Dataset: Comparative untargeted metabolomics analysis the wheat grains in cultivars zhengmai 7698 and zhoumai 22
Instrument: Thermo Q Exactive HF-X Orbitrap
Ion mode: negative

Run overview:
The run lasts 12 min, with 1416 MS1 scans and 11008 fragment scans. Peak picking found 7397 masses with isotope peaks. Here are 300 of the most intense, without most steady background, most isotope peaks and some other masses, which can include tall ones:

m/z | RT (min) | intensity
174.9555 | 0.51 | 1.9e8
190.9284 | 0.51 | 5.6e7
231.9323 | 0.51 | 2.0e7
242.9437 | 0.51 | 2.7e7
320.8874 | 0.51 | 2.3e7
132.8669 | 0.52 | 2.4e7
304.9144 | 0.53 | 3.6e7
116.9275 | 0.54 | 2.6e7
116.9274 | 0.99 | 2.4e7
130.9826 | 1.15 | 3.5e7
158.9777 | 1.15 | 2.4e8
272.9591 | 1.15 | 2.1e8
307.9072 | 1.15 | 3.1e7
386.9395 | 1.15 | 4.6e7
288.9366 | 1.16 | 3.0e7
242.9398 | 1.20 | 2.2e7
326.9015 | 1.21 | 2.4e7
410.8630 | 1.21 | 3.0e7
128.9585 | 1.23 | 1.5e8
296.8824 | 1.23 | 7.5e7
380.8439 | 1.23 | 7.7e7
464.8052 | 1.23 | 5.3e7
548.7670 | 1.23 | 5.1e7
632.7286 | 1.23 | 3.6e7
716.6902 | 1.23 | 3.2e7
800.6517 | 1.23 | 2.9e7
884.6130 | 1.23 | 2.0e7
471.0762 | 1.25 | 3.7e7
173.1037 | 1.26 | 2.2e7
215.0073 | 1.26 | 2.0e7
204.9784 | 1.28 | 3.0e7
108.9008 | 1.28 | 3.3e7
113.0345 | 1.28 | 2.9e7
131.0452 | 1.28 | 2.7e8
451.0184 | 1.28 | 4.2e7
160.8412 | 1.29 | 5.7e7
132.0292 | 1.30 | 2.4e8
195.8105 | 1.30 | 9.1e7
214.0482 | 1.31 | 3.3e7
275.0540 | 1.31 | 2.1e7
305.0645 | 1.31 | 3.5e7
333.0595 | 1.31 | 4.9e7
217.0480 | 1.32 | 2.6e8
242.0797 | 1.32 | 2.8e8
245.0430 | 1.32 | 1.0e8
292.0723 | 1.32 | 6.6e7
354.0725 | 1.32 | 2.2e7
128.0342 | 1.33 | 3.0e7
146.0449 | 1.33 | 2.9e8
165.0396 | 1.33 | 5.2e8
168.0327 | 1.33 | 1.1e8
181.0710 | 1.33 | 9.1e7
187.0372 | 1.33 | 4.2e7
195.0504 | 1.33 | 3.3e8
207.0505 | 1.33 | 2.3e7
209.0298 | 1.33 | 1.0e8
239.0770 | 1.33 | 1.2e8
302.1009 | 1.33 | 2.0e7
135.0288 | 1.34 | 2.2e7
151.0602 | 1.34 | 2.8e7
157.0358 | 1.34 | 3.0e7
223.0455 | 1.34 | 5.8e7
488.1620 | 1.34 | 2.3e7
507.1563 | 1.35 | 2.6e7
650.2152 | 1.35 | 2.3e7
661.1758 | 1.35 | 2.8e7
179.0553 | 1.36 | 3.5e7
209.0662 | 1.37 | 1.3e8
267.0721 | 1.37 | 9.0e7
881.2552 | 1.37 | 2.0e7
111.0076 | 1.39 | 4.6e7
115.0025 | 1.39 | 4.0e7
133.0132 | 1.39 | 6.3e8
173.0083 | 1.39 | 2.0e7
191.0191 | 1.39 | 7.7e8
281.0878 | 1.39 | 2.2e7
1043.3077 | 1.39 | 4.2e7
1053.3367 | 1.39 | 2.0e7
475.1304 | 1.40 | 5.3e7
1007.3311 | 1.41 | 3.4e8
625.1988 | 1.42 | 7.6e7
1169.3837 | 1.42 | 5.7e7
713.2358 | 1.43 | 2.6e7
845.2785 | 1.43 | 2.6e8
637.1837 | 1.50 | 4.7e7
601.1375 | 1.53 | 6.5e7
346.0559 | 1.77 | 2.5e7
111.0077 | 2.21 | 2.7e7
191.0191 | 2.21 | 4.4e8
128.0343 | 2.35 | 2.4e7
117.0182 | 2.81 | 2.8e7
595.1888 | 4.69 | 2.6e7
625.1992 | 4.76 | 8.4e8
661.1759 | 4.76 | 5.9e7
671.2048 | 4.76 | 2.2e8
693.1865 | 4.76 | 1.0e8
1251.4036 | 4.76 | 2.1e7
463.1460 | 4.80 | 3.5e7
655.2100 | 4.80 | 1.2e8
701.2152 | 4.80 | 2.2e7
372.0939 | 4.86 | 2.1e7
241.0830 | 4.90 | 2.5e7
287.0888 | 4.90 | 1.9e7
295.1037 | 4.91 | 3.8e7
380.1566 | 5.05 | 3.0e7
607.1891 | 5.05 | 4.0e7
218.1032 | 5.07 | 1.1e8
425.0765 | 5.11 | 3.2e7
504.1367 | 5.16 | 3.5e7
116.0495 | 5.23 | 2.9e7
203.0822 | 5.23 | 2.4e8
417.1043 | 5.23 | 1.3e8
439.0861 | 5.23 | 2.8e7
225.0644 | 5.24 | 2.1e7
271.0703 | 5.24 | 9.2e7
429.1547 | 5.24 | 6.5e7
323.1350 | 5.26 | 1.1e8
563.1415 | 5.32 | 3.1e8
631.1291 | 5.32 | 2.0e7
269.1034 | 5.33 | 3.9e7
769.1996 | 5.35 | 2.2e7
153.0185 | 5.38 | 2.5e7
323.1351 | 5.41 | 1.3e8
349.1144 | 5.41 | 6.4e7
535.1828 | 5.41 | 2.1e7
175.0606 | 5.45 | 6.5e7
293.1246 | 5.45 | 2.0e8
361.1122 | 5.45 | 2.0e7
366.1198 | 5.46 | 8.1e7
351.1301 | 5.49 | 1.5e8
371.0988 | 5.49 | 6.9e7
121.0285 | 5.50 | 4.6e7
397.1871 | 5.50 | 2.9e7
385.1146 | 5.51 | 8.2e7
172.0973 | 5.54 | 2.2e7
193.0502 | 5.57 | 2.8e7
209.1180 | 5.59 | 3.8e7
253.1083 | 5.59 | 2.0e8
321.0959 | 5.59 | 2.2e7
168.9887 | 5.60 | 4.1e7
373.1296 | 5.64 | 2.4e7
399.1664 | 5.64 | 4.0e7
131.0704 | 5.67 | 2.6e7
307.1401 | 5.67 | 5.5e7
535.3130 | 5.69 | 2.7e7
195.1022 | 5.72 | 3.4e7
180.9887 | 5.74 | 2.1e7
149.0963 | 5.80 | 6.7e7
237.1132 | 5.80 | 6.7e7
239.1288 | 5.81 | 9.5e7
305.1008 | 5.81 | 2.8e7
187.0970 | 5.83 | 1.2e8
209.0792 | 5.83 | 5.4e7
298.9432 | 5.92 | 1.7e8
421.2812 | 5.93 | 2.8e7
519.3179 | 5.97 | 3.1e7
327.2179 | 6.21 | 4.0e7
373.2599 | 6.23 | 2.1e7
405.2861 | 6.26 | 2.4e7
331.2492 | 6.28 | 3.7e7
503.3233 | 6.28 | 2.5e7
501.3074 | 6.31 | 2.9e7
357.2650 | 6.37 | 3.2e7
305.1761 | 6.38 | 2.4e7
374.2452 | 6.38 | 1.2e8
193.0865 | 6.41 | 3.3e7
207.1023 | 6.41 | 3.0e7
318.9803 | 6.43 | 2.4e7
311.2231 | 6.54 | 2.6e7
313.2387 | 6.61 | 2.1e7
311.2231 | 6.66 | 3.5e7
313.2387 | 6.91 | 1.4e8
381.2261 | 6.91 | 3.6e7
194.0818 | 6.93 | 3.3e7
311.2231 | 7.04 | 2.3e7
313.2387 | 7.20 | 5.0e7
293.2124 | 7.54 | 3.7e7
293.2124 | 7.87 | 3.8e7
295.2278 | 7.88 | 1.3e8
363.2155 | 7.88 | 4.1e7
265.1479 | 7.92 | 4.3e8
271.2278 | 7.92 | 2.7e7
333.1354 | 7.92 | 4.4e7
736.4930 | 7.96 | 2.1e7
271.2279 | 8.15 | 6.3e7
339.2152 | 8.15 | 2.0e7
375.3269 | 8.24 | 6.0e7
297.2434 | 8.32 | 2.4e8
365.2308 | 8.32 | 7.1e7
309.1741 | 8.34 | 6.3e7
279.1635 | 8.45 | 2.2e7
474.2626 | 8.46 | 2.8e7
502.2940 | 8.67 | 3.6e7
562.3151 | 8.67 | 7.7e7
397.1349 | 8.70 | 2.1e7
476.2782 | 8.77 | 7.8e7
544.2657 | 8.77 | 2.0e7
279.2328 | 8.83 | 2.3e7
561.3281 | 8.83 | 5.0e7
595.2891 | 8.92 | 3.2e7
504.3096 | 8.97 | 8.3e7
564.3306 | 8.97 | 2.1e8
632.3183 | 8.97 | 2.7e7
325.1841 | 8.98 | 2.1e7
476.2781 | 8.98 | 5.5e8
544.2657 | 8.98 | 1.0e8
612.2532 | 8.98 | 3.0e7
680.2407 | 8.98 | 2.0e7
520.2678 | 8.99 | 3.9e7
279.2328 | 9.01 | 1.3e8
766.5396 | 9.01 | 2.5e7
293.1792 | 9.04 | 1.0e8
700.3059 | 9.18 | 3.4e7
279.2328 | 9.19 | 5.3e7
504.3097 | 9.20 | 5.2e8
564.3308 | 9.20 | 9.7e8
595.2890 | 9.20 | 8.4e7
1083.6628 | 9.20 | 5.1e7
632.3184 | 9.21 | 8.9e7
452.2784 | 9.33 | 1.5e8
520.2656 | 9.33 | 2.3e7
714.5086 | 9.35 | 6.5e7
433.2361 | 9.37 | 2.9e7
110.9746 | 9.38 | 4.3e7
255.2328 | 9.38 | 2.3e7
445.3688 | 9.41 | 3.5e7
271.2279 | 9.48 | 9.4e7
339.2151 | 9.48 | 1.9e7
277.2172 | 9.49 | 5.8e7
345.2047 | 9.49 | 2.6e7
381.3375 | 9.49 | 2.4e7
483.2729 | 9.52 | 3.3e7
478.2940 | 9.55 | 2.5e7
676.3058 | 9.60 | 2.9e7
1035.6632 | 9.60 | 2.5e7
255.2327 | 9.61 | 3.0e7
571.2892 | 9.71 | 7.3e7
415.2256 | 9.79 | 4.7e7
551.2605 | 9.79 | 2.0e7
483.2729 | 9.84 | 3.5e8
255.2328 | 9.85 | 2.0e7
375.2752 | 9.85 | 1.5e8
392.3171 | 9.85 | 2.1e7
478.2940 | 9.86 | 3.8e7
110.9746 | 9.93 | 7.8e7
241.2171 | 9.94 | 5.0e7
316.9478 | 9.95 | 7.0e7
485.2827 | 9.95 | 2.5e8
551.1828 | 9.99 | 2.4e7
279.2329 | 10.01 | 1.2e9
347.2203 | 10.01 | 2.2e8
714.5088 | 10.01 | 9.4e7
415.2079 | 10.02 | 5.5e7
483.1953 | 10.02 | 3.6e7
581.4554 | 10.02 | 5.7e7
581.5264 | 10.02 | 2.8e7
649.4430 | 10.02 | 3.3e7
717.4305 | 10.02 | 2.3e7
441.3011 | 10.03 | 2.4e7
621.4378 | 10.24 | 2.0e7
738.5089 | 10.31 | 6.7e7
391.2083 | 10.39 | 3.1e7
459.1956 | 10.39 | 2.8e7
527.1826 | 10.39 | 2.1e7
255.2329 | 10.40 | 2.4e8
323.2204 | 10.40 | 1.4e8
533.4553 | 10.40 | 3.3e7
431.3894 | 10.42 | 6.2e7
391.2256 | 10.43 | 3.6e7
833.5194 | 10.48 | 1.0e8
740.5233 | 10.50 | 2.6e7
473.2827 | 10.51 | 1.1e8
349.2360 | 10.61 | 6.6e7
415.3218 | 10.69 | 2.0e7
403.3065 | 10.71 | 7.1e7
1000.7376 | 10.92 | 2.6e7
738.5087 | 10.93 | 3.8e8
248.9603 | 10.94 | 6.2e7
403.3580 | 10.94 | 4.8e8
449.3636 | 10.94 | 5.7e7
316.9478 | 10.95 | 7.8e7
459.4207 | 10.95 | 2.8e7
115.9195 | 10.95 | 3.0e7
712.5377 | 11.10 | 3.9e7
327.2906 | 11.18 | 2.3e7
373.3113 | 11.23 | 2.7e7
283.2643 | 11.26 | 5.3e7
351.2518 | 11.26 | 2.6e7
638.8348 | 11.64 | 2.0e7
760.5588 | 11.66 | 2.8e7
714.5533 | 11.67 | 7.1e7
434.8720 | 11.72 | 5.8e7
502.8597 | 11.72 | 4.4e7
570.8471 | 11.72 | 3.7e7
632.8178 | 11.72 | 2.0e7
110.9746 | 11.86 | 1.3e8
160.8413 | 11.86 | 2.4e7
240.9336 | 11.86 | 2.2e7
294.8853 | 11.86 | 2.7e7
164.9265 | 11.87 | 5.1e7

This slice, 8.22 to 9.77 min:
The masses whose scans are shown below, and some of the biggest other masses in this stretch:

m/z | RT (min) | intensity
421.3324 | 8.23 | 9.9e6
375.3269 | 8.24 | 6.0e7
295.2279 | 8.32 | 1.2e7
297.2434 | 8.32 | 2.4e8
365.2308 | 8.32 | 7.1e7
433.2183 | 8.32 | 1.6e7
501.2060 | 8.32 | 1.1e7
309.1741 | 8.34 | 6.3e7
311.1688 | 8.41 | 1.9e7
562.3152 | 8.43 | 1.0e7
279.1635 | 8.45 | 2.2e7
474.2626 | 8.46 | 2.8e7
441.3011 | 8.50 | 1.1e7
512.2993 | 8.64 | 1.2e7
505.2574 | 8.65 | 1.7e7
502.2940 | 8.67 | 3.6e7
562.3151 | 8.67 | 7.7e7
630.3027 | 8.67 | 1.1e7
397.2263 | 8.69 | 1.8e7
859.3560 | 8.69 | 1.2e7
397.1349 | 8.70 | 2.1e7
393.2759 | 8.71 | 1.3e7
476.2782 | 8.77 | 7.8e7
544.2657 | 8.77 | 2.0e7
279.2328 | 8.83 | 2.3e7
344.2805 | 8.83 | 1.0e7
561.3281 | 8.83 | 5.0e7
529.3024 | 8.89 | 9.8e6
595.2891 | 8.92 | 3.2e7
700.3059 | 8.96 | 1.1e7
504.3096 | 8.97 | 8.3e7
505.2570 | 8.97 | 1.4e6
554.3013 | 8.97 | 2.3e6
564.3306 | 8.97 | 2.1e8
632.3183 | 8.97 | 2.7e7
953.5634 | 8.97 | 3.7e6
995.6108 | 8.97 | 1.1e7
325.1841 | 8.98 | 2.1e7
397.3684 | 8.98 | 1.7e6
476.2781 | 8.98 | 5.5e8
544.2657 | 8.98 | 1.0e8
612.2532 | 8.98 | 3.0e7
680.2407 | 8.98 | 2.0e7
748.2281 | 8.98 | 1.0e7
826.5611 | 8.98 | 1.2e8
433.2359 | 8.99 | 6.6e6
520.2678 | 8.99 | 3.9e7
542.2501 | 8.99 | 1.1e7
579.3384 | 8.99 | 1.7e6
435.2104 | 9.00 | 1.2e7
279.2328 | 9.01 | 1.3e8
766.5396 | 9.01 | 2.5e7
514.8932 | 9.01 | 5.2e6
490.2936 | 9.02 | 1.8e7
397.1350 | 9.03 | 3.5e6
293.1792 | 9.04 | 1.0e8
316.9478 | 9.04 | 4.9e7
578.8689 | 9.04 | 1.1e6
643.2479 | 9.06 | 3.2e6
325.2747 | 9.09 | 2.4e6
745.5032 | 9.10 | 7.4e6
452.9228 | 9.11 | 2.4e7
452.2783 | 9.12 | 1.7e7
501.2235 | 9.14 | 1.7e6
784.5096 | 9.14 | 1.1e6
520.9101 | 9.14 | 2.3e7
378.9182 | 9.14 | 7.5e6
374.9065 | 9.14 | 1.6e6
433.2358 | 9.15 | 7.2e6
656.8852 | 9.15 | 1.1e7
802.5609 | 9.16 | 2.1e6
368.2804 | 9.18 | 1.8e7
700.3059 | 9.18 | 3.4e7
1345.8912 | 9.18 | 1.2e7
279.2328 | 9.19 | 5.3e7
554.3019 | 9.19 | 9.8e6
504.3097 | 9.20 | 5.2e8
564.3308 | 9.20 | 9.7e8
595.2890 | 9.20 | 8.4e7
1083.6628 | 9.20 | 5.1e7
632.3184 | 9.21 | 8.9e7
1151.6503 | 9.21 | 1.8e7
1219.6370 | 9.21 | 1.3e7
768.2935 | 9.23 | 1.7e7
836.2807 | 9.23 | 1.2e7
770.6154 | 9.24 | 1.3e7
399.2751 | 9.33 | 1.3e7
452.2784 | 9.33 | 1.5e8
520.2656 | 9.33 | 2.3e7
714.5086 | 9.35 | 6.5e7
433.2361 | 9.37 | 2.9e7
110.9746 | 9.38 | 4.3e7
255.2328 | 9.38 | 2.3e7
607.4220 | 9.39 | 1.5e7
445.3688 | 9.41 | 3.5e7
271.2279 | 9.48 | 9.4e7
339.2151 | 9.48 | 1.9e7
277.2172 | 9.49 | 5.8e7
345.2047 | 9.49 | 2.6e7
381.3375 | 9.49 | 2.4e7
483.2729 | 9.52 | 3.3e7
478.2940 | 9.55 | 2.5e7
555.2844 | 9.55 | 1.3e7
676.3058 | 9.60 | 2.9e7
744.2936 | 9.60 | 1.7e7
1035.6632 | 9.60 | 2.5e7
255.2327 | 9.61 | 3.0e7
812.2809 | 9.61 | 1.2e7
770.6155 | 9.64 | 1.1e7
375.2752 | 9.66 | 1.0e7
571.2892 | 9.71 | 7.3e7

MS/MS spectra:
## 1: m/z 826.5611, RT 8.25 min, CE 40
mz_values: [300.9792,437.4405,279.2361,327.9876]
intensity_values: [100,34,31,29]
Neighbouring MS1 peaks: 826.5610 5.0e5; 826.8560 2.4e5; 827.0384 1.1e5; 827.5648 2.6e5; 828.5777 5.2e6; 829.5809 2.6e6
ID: Ion formula probably C45H81NO10P-.

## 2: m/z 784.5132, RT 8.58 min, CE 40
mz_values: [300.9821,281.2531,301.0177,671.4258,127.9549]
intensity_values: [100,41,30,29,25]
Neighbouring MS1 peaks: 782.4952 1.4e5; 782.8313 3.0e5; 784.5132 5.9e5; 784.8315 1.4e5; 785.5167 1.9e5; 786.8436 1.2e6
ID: Ion formula probably C42H75NO10P-. Much of the strong signal is not assigned to this ion.

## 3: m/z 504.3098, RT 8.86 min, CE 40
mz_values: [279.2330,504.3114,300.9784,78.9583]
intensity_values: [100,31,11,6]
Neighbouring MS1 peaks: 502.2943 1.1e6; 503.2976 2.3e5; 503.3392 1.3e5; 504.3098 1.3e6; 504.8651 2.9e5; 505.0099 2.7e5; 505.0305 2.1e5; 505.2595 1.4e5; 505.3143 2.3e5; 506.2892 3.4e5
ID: Ion formula probably C25H47NO7P-. This ion alone may not settle the call.

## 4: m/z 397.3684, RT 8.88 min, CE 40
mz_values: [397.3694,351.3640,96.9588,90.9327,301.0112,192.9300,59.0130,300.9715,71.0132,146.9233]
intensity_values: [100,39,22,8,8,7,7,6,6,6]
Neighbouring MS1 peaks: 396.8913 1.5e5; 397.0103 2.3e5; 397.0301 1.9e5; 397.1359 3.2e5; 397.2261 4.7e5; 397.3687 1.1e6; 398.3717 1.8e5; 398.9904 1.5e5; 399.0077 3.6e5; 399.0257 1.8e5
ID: Formula: undetermined. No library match. The spectrum may be mixed.

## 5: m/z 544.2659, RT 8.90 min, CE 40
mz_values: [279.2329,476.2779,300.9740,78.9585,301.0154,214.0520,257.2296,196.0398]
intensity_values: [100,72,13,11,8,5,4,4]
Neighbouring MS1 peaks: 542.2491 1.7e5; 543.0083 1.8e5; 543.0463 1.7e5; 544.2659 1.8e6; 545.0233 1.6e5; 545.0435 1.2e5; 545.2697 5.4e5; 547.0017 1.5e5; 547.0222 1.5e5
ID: Composition C24H44NNaO9P-; not identified further. This ion alone may not settle the call.

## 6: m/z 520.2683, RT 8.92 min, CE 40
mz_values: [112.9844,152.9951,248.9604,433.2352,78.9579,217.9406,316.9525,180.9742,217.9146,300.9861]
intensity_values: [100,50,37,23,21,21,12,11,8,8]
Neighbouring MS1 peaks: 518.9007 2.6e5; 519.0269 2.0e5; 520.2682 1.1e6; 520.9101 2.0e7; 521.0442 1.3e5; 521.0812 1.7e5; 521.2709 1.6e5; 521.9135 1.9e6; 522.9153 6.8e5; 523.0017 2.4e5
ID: Composition C24H43NO9P-; not identified further. Much of the strong signal is not assigned to this ion. The spectrum may be mixed.

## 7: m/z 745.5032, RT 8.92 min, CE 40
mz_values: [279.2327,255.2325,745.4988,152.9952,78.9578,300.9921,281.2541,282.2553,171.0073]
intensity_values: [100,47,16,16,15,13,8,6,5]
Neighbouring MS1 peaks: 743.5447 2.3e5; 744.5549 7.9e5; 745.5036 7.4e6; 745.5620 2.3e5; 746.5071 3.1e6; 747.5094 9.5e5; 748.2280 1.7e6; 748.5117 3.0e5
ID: The fragments point to phosphatidylglycerol (or its isomer BMP): PG 16:0_18:2, C40H75O10P, [M-H]-.
Peak assignments: m/z 745.4988 C40H74O10P- (precursor); m/z 152.9952 C3H6O5P-; m/z 78.9578 O3P-

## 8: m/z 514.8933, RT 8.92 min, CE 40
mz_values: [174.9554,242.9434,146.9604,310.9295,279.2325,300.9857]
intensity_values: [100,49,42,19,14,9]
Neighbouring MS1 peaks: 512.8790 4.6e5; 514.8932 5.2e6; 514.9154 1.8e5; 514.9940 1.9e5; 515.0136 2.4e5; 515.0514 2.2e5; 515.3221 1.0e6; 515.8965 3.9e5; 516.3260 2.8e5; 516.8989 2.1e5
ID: Likely inorganic or metal-containing ion. This scan alone may not settle the call. (p = 0.78)

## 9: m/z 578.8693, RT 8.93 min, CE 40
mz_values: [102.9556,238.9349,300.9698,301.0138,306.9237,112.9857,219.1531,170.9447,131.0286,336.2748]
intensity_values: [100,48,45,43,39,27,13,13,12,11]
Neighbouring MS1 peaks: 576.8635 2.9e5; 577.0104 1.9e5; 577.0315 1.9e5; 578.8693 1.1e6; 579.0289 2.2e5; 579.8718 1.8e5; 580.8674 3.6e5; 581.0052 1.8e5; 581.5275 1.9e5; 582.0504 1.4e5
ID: Likely inorganic or metal-containing ion. (p = 0.80)

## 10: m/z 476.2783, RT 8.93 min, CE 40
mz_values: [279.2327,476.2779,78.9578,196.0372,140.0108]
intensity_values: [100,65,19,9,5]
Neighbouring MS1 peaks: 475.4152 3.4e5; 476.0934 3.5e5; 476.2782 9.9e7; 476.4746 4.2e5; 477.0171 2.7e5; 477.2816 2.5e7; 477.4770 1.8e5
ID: Fragments are those of a lysophosphatidylethanolamine. Mass fits LPE 18:2, C23H44NO7P, as [M-H]-.
Peak assignments: m/z 476.2779 C23H43NO7P- (precursor); m/z 196.0372 C5H11NO5P-; m/z 140.0108 C2H7NO4P-; m/z 78.9578 O3P-

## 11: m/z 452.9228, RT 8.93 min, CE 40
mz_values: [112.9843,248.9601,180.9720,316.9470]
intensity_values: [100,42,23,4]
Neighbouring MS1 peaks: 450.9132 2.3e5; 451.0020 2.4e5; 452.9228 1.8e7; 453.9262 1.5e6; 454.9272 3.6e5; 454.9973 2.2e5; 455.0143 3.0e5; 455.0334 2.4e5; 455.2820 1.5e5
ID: Likely inorganic or metal-containing ion. (p = 0.80)

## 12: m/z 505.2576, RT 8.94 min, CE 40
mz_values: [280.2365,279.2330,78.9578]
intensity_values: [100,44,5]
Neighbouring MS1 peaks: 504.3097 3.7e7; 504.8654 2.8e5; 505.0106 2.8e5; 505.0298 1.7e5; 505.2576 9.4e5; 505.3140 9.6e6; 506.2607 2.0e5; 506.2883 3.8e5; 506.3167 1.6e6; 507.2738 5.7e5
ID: Composition C24H42O9P-; not identified further. This scan alone may not settle the call. The spectrum may be mixed.

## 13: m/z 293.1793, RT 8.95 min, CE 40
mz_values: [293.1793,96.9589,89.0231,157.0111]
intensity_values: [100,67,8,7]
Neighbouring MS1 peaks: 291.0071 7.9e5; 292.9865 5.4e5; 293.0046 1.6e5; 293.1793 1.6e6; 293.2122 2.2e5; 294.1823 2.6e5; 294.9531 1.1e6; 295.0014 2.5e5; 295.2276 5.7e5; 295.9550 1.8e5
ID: Ranked ion formulas (unconfirmed): C14H29O4S-, score 0.62. The first would be C14H30O4S as [M-H]-. Under C14H29O4S-: assigned ions: 96.9589 HO4S-, 89.0231 C3H5O3-. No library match.

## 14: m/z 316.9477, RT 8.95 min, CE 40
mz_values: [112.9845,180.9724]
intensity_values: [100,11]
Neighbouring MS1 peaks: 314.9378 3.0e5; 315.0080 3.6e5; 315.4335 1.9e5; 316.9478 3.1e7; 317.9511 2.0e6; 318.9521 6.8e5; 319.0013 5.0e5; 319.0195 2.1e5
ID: Reads as salt cluster ion (C5HO6F6Na2-). (p = 0.95)

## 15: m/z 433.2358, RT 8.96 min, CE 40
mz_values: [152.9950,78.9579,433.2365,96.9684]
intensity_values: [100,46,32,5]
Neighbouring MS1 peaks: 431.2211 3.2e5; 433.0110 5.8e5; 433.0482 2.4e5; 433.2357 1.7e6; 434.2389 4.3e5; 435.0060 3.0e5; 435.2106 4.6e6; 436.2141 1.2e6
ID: Ion C21H38O7P-, likely [M-H]- of C21H39O7P; structure open. (p = 1.00). Class: Glycerophospholipids.
Peak assignments: m/z 433.2365 C21H38O7P- (precursor); m/z 152.9950 C3H6O5P-; m/z 96.9684 H2O4P-; m/z 78.9579 O3P-

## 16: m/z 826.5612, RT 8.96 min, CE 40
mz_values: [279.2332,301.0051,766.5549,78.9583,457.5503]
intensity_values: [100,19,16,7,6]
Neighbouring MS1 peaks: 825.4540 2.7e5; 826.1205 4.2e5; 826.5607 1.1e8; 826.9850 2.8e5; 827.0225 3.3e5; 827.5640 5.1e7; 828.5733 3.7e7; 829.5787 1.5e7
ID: Ion formula probably C45H81NO10P-.

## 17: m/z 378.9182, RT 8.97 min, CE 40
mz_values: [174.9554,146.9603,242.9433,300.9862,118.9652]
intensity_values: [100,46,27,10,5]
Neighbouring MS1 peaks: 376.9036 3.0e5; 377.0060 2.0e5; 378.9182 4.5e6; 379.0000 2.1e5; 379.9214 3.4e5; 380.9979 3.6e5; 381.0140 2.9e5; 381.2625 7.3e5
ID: Likely inorganic or metal-containing ion. (p = 0.80)

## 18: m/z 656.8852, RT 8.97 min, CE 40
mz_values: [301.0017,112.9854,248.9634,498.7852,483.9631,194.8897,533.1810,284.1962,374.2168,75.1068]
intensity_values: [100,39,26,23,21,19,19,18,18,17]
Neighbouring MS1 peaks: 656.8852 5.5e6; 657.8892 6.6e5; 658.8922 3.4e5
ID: Likely inorganic or metal-containing ion. (p = 0.80)

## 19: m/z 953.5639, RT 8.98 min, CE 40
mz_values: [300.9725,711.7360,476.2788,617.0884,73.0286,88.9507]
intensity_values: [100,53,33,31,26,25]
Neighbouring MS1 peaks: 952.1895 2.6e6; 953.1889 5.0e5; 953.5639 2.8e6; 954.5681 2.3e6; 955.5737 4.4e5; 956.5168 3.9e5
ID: Comes out with scan 10, and the two masses fit one molecule, C23H44NO7P, as [M-H]- there and [2M-H]- here. So this ion is probably C46H87N2O14P2-.
Peak assignments: m/z 300.9725 C10H6O9P-; m/z 73.0286 C3H5O2-

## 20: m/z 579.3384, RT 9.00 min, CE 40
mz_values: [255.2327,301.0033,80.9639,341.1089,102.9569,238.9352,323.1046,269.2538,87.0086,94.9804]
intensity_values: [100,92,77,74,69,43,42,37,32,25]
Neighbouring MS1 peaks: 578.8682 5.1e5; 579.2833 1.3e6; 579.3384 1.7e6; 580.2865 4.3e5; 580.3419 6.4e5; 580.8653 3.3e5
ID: Ion C28H51O12-, likely [M-H]- of C28H52O12; structure open. The spectrum may be mixed.

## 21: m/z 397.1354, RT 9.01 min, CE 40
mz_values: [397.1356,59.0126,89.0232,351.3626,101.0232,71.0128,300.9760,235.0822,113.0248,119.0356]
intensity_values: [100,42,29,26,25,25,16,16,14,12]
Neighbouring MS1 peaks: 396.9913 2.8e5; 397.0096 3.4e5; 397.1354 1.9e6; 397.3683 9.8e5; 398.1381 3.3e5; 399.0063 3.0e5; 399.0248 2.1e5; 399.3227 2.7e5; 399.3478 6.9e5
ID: Formula: undetermined. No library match.

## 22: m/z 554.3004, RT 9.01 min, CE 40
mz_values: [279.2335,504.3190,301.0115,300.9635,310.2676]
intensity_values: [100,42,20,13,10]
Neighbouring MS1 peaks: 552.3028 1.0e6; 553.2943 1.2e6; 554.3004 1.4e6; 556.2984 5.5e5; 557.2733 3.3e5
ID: Ion formula probably C26H50ClNO7P-. This scan alone may not settle the call.

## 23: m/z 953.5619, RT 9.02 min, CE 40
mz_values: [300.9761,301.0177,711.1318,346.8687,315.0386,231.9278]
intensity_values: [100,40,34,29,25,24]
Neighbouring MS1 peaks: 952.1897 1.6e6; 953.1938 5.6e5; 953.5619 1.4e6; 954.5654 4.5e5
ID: Elutes with scan 10, and together they fit one molecule, C23H44NO7P, as [M-H]- there and [2M-H]- here. A weak lead: LPE 18:2, C23H44NO7P, [2M-H]-. This ion alone may not settle the call. (p = 0.57).
Peak assignments: m/z 300.9761 C9H7N2O6P2-

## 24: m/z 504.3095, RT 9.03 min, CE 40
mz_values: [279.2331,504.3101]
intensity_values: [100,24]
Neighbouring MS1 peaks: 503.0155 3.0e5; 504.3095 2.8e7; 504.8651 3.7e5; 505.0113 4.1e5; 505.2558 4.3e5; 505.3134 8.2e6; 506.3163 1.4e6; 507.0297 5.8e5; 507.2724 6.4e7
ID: Composition C25H47NO7P-; not identified further. This ion alone may not settle the call.

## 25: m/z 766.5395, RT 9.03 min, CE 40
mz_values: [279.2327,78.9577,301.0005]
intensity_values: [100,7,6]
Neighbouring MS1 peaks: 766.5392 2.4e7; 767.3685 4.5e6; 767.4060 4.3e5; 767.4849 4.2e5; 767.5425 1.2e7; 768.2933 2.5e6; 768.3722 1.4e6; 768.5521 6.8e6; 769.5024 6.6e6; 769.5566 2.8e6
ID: Ion formula probably C43H77NO8P-. This ion alone may not settle the call.

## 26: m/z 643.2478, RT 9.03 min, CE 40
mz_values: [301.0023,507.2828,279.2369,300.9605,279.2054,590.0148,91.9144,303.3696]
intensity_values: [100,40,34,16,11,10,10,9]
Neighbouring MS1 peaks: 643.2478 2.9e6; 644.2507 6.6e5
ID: Ranked ion formulas (unconfirmed): C24H43N4O14S-, score 0.23. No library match.

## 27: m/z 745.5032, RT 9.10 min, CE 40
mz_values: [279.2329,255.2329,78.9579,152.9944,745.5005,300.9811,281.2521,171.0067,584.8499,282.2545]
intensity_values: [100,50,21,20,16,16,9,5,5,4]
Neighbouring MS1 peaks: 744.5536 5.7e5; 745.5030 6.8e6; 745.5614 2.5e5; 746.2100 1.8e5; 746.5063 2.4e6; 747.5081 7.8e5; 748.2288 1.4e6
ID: [M-H]- of PG 16:0_18:2, C40H75O10P (rule-based lipid annotation). Double-bond positions are not determined.
Peak assignments: m/z 745.5005 C40H74O10P- (precursor); m/z 152.9944 C3H6O5P-; m/z 78.9579 O3P-

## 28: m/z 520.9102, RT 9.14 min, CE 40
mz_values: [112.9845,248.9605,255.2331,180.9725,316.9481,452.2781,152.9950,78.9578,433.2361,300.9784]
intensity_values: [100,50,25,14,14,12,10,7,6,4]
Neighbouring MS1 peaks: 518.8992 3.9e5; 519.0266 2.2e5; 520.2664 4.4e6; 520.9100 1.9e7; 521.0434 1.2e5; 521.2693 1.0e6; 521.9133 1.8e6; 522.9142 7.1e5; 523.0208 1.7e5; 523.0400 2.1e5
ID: Reads as salt cluster ion (C8O8F12Na3-). (p = 0.53)

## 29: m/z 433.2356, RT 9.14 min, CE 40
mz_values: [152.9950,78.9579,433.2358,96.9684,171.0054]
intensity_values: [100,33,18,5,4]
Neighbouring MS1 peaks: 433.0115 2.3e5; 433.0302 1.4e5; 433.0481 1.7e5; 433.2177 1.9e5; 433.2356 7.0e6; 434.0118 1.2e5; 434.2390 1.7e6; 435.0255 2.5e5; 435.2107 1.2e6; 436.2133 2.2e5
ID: Ion C21H38O7P-, likely [M-H]- of C21H39O7P; structure open. (p = 1.00). Class: Glycerophospholipids.
Peak assignments: m/z 433.2358 C21H38O7P- (precursor); m/z 171.0054 C3H8O6P-; m/z 152.9950 C3H6O5P-; m/z 96.9684 H2O4P-; m/z 78.9579 O3P-

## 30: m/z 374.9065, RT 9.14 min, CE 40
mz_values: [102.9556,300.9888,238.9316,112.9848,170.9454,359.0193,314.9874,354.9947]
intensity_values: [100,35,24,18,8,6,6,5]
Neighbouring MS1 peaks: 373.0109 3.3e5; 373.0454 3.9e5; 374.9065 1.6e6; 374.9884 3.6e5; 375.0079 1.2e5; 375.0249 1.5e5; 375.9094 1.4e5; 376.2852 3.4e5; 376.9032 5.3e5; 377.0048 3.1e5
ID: Reads as salt cluster ion (C5H5O10ClNa5-). This scan alone may not settle the call. (p = 0.95)

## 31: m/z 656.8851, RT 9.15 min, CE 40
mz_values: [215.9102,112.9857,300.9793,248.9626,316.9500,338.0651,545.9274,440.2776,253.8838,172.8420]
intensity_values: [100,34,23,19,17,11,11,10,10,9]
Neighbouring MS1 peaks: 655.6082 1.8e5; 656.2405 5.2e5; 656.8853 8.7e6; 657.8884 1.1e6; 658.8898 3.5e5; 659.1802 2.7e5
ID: Likely inorganic or metal-containing ion. This scan alone may not settle the call. (p = 0.78)

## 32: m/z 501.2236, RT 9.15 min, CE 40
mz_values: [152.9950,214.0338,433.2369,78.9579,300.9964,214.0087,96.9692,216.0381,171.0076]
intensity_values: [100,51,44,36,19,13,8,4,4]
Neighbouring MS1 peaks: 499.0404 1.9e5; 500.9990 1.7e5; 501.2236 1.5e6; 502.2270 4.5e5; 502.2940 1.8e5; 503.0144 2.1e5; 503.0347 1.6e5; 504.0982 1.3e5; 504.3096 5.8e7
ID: Elutes with scan 29, and the two masses fit one molecule, C21H39O7P, as [M-H]- there and [M-H+HCOONa]- here. Probably LPA 18:2, C21H39O7P, as [M-H+HCOONa]-. This ion alone may not settle the call. (p = 0.72).
Peak assignments: m/z 96.9692 H2O4P-; m/z 78.9579 O3P-

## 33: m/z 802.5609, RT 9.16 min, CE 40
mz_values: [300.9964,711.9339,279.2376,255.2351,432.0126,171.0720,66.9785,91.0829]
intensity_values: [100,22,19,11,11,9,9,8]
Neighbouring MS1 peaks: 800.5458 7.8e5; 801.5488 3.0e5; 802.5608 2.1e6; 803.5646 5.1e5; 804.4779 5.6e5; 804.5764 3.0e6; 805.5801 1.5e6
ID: Composition C43H81NO10P-; not identified further. This scan alone may not settle the call.

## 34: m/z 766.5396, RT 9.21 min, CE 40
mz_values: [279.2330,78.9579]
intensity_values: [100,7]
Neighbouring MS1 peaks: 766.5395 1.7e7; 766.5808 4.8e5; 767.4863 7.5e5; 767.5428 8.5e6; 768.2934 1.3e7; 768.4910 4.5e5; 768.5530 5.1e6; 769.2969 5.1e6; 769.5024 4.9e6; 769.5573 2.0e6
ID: Composition C43H77NO8P-; not identified further. This scan alone may not settle the call.

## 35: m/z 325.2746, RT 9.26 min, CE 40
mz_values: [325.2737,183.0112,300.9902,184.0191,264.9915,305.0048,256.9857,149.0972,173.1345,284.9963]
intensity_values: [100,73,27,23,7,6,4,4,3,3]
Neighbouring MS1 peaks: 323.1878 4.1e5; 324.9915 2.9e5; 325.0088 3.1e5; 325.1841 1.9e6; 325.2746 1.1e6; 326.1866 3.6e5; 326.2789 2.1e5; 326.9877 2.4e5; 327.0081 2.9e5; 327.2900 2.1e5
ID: Ion formula probably C20H37O3-. This scan alone may not settle the call. The spectrum may be mixed.

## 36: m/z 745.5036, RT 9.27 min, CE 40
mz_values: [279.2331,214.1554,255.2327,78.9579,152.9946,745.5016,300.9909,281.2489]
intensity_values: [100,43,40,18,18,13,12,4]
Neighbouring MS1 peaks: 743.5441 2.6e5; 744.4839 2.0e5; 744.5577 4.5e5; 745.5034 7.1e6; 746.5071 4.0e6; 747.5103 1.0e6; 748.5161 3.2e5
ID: Composition C40H74O10P-; not identified further. This scan alone may not settle the call.

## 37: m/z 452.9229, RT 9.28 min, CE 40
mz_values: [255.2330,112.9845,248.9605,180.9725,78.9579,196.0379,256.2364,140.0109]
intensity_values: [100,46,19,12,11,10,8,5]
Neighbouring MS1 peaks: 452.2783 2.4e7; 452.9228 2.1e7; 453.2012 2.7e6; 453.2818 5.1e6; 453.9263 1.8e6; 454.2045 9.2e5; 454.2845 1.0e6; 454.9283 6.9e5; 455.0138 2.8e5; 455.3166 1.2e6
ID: Likely inorganic or metal-containing ion. (p = 0.80) The spectrum may be mixed.

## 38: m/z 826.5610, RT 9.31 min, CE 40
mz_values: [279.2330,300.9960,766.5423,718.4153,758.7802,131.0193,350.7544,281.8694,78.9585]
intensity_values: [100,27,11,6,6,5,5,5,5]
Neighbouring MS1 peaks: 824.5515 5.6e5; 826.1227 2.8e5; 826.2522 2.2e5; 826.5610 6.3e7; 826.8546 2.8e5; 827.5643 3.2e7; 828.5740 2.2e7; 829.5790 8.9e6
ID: Ion formula probably C45H81NO10P-.

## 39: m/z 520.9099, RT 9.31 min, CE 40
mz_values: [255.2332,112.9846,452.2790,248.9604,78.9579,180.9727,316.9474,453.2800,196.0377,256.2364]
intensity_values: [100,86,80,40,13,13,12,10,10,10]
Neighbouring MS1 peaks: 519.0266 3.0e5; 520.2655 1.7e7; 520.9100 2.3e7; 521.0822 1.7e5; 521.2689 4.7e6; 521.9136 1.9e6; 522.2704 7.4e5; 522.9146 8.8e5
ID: Reads as salt cluster ion (C8O8F12Na3-). (p = 0.53)

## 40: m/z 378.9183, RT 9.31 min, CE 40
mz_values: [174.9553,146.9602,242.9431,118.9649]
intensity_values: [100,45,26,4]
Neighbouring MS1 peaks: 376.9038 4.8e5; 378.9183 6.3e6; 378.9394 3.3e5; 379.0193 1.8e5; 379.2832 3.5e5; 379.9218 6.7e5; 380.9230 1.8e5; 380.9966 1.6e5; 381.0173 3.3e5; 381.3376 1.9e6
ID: Likely inorganic or metal-containing ion. (p = 0.80)

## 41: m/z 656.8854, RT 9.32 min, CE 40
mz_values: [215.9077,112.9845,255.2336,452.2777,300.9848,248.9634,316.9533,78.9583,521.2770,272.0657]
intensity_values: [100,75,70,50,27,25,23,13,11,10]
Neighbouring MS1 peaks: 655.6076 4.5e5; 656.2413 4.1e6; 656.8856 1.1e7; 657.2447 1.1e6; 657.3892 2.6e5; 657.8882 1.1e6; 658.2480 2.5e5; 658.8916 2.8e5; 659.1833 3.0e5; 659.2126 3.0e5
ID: Likely inorganic or metal-containing ion. (p = 0.65)

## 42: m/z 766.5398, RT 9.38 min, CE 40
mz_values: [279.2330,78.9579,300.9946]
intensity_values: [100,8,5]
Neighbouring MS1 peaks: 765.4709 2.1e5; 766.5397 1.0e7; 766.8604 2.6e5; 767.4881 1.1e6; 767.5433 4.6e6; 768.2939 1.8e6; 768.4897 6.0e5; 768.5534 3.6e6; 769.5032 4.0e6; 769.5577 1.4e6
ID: Composition C43H77NO8P-; not identified further. This scan alone may not settle the call.

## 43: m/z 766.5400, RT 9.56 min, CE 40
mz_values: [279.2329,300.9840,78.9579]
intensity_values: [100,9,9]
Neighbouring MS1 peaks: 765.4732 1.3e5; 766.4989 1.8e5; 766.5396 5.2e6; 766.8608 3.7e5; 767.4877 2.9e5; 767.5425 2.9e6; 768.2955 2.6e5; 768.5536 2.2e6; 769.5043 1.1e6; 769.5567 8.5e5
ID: Composition C43H77NO8P-; not identified further. This scan alone may not settle the call.

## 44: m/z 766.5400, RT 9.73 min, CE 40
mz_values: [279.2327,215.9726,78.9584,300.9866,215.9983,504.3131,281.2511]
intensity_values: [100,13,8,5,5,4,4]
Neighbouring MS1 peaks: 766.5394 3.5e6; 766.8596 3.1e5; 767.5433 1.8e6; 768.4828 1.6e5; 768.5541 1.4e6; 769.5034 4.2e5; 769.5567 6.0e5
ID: Composition C43H77NO8P-; not identified further. This scan alone may not settle the call.

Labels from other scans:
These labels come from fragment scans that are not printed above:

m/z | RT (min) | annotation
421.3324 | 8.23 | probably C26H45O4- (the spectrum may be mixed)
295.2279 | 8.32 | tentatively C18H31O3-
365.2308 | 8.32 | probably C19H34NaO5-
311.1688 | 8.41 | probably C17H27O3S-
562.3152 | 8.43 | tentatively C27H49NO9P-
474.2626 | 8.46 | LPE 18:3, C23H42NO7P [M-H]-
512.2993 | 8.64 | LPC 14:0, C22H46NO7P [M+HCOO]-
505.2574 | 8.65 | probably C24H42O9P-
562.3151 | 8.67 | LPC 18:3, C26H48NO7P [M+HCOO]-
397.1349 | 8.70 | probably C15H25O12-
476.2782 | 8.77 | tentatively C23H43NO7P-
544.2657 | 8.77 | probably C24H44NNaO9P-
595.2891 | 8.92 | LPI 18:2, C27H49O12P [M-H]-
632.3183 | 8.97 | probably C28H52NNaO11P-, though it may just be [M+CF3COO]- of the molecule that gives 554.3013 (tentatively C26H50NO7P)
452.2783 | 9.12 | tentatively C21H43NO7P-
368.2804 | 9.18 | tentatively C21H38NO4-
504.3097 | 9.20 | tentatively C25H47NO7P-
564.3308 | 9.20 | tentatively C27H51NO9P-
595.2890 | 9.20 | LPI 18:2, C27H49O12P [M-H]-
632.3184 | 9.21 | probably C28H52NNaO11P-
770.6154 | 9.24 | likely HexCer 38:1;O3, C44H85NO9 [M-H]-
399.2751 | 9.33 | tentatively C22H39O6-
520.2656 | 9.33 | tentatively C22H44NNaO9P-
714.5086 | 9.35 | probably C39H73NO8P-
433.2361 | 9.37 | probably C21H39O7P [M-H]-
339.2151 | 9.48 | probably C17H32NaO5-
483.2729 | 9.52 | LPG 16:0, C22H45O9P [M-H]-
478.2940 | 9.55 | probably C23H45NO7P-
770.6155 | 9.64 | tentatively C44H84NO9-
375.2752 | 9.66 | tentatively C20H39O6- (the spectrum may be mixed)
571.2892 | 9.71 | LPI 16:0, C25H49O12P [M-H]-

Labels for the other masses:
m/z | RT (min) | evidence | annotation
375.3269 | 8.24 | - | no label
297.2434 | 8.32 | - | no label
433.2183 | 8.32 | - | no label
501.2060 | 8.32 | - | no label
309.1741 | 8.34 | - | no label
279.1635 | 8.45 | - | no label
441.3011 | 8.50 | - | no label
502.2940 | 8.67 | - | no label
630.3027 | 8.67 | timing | probably [M+HCOO+HCOONa]- of the molecule that gives 562.3151 (LPC 18:3)
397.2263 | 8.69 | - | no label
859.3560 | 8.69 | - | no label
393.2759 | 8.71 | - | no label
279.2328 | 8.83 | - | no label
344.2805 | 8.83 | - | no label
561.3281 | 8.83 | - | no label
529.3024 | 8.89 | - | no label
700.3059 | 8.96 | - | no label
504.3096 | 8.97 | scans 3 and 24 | tentatively C25H47NO7P-
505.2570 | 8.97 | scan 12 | probably C24H42O9P- (the spectrum may be mixed)
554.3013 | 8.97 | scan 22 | tentatively C26H50ClNO7P-, which with 564.3306 fits [M+Cl]- of C26H50NO7P
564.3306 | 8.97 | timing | probably [M+HCOO]- of the molecule that gives 554.3013 (tentatively C26H50NO7P)
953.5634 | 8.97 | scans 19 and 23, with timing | probably [2M-H]- of the molecule that gives 476.2781 (LPE 18:2)
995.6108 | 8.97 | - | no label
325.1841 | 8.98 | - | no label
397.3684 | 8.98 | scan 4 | no label
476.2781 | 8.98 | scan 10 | LPE 18:2, C23H44NO7P [M-H]-
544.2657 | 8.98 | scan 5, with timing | probably [M-H+HCOONa]- of the molecule that gives 476.2781 (LPE 18:2)
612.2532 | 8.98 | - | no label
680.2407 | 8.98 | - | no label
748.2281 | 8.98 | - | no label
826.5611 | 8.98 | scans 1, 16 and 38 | tentatively C45H81NO10P-
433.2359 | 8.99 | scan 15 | probably C21H39O7P [M-H]-
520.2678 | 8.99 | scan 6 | probably C24H43NO9P- (the spectrum may be mixed)
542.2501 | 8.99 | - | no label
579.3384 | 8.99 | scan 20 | probably C28H52O12 [M-H]- (the spectrum may be mixed)
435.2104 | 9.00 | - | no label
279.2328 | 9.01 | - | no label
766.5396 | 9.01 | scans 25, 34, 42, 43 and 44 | tentatively C43H77NO8P-
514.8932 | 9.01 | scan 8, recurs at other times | probably an inorganic or metal-containing ion (perhaps background, or a peak's tail)
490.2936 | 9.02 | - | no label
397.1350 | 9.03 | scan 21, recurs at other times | no label (perhaps background, or a peak's tail)
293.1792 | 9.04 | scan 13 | no label
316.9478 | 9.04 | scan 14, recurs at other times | probably a salt cluster ion (perhaps background, or a peak's tail)
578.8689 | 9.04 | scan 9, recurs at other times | probably an inorganic or metal-containing ion (perhaps background, or a peak's tail)
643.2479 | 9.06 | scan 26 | no label
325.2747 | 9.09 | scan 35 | tentatively C20H37O3- (the spectrum may be mixed)
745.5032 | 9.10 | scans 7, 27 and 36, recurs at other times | PG 16:0_18:2 or its isomer BMP, C40H75O10P [M-H]- (perhaps background, or a peak's tail)
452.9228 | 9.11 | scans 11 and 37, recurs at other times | probably an inorganic or metal-containing ion (perhaps background, or a peak's tail)
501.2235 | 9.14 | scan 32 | likely LPA 18:2, C21H39O7P [M-H+HCOONa]-
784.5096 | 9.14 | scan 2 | tentatively C42H75NO10P- (the spectrum may be mixed)
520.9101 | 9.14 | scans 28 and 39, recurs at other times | probably a salt cluster ion (perhaps background, or a peak's tail)
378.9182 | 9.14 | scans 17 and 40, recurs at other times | probably an inorganic or metal-containing ion (perhaps background, or a peak's tail)
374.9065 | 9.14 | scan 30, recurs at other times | probably a salt cluster ion (perhaps background, or a peak's tail)
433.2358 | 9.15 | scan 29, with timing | probably [M-H]- of the molecule that gives 501.2235 (likely LPA 18:2)
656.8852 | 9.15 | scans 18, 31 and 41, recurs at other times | probably an inorganic or metal-containing ion (perhaps background, or a peak's tail)
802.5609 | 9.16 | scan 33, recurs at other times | probably C43H81NO10P- (perhaps background, or a peak's tail)
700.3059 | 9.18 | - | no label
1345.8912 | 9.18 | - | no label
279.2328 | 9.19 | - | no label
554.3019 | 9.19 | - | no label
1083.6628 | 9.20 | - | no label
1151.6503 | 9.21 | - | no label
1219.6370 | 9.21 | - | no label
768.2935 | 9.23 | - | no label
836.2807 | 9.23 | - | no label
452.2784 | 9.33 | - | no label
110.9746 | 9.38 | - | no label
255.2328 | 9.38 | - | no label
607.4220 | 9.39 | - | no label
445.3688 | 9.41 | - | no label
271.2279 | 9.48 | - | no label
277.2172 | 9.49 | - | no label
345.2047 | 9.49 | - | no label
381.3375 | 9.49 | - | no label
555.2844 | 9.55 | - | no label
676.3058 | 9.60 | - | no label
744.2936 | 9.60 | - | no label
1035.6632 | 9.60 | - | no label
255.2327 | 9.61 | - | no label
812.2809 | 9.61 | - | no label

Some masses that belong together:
- At 8.67 min, 2 masses probably come from one molecule, LPC 18:3 (C26H48NO7P): 562.3151 [M+HCOO]- and 630.3027 [M+HCOO+HCOONa]-.
- At 8.97 min, 2 masses probably come from one molecule, C26H50NO7P: 554.3013 [M+Cl]- and 564.3306 [M+HCOO]-.
- At 8.98 min, 3 masses probably come from one molecule, LPE 18:2 (C23H44NO7P): 476.2781 [M-H]-, 544.2657 [M-H+HCOONa]- and 953.5634 [2M-H]-.
- At 9.14 min, 2 masses probably come from one molecule, likely LPA 18:2 (C21H39O7P): 501.2235 [M-H+HCOONa]- and 433.2358 [M-H]-.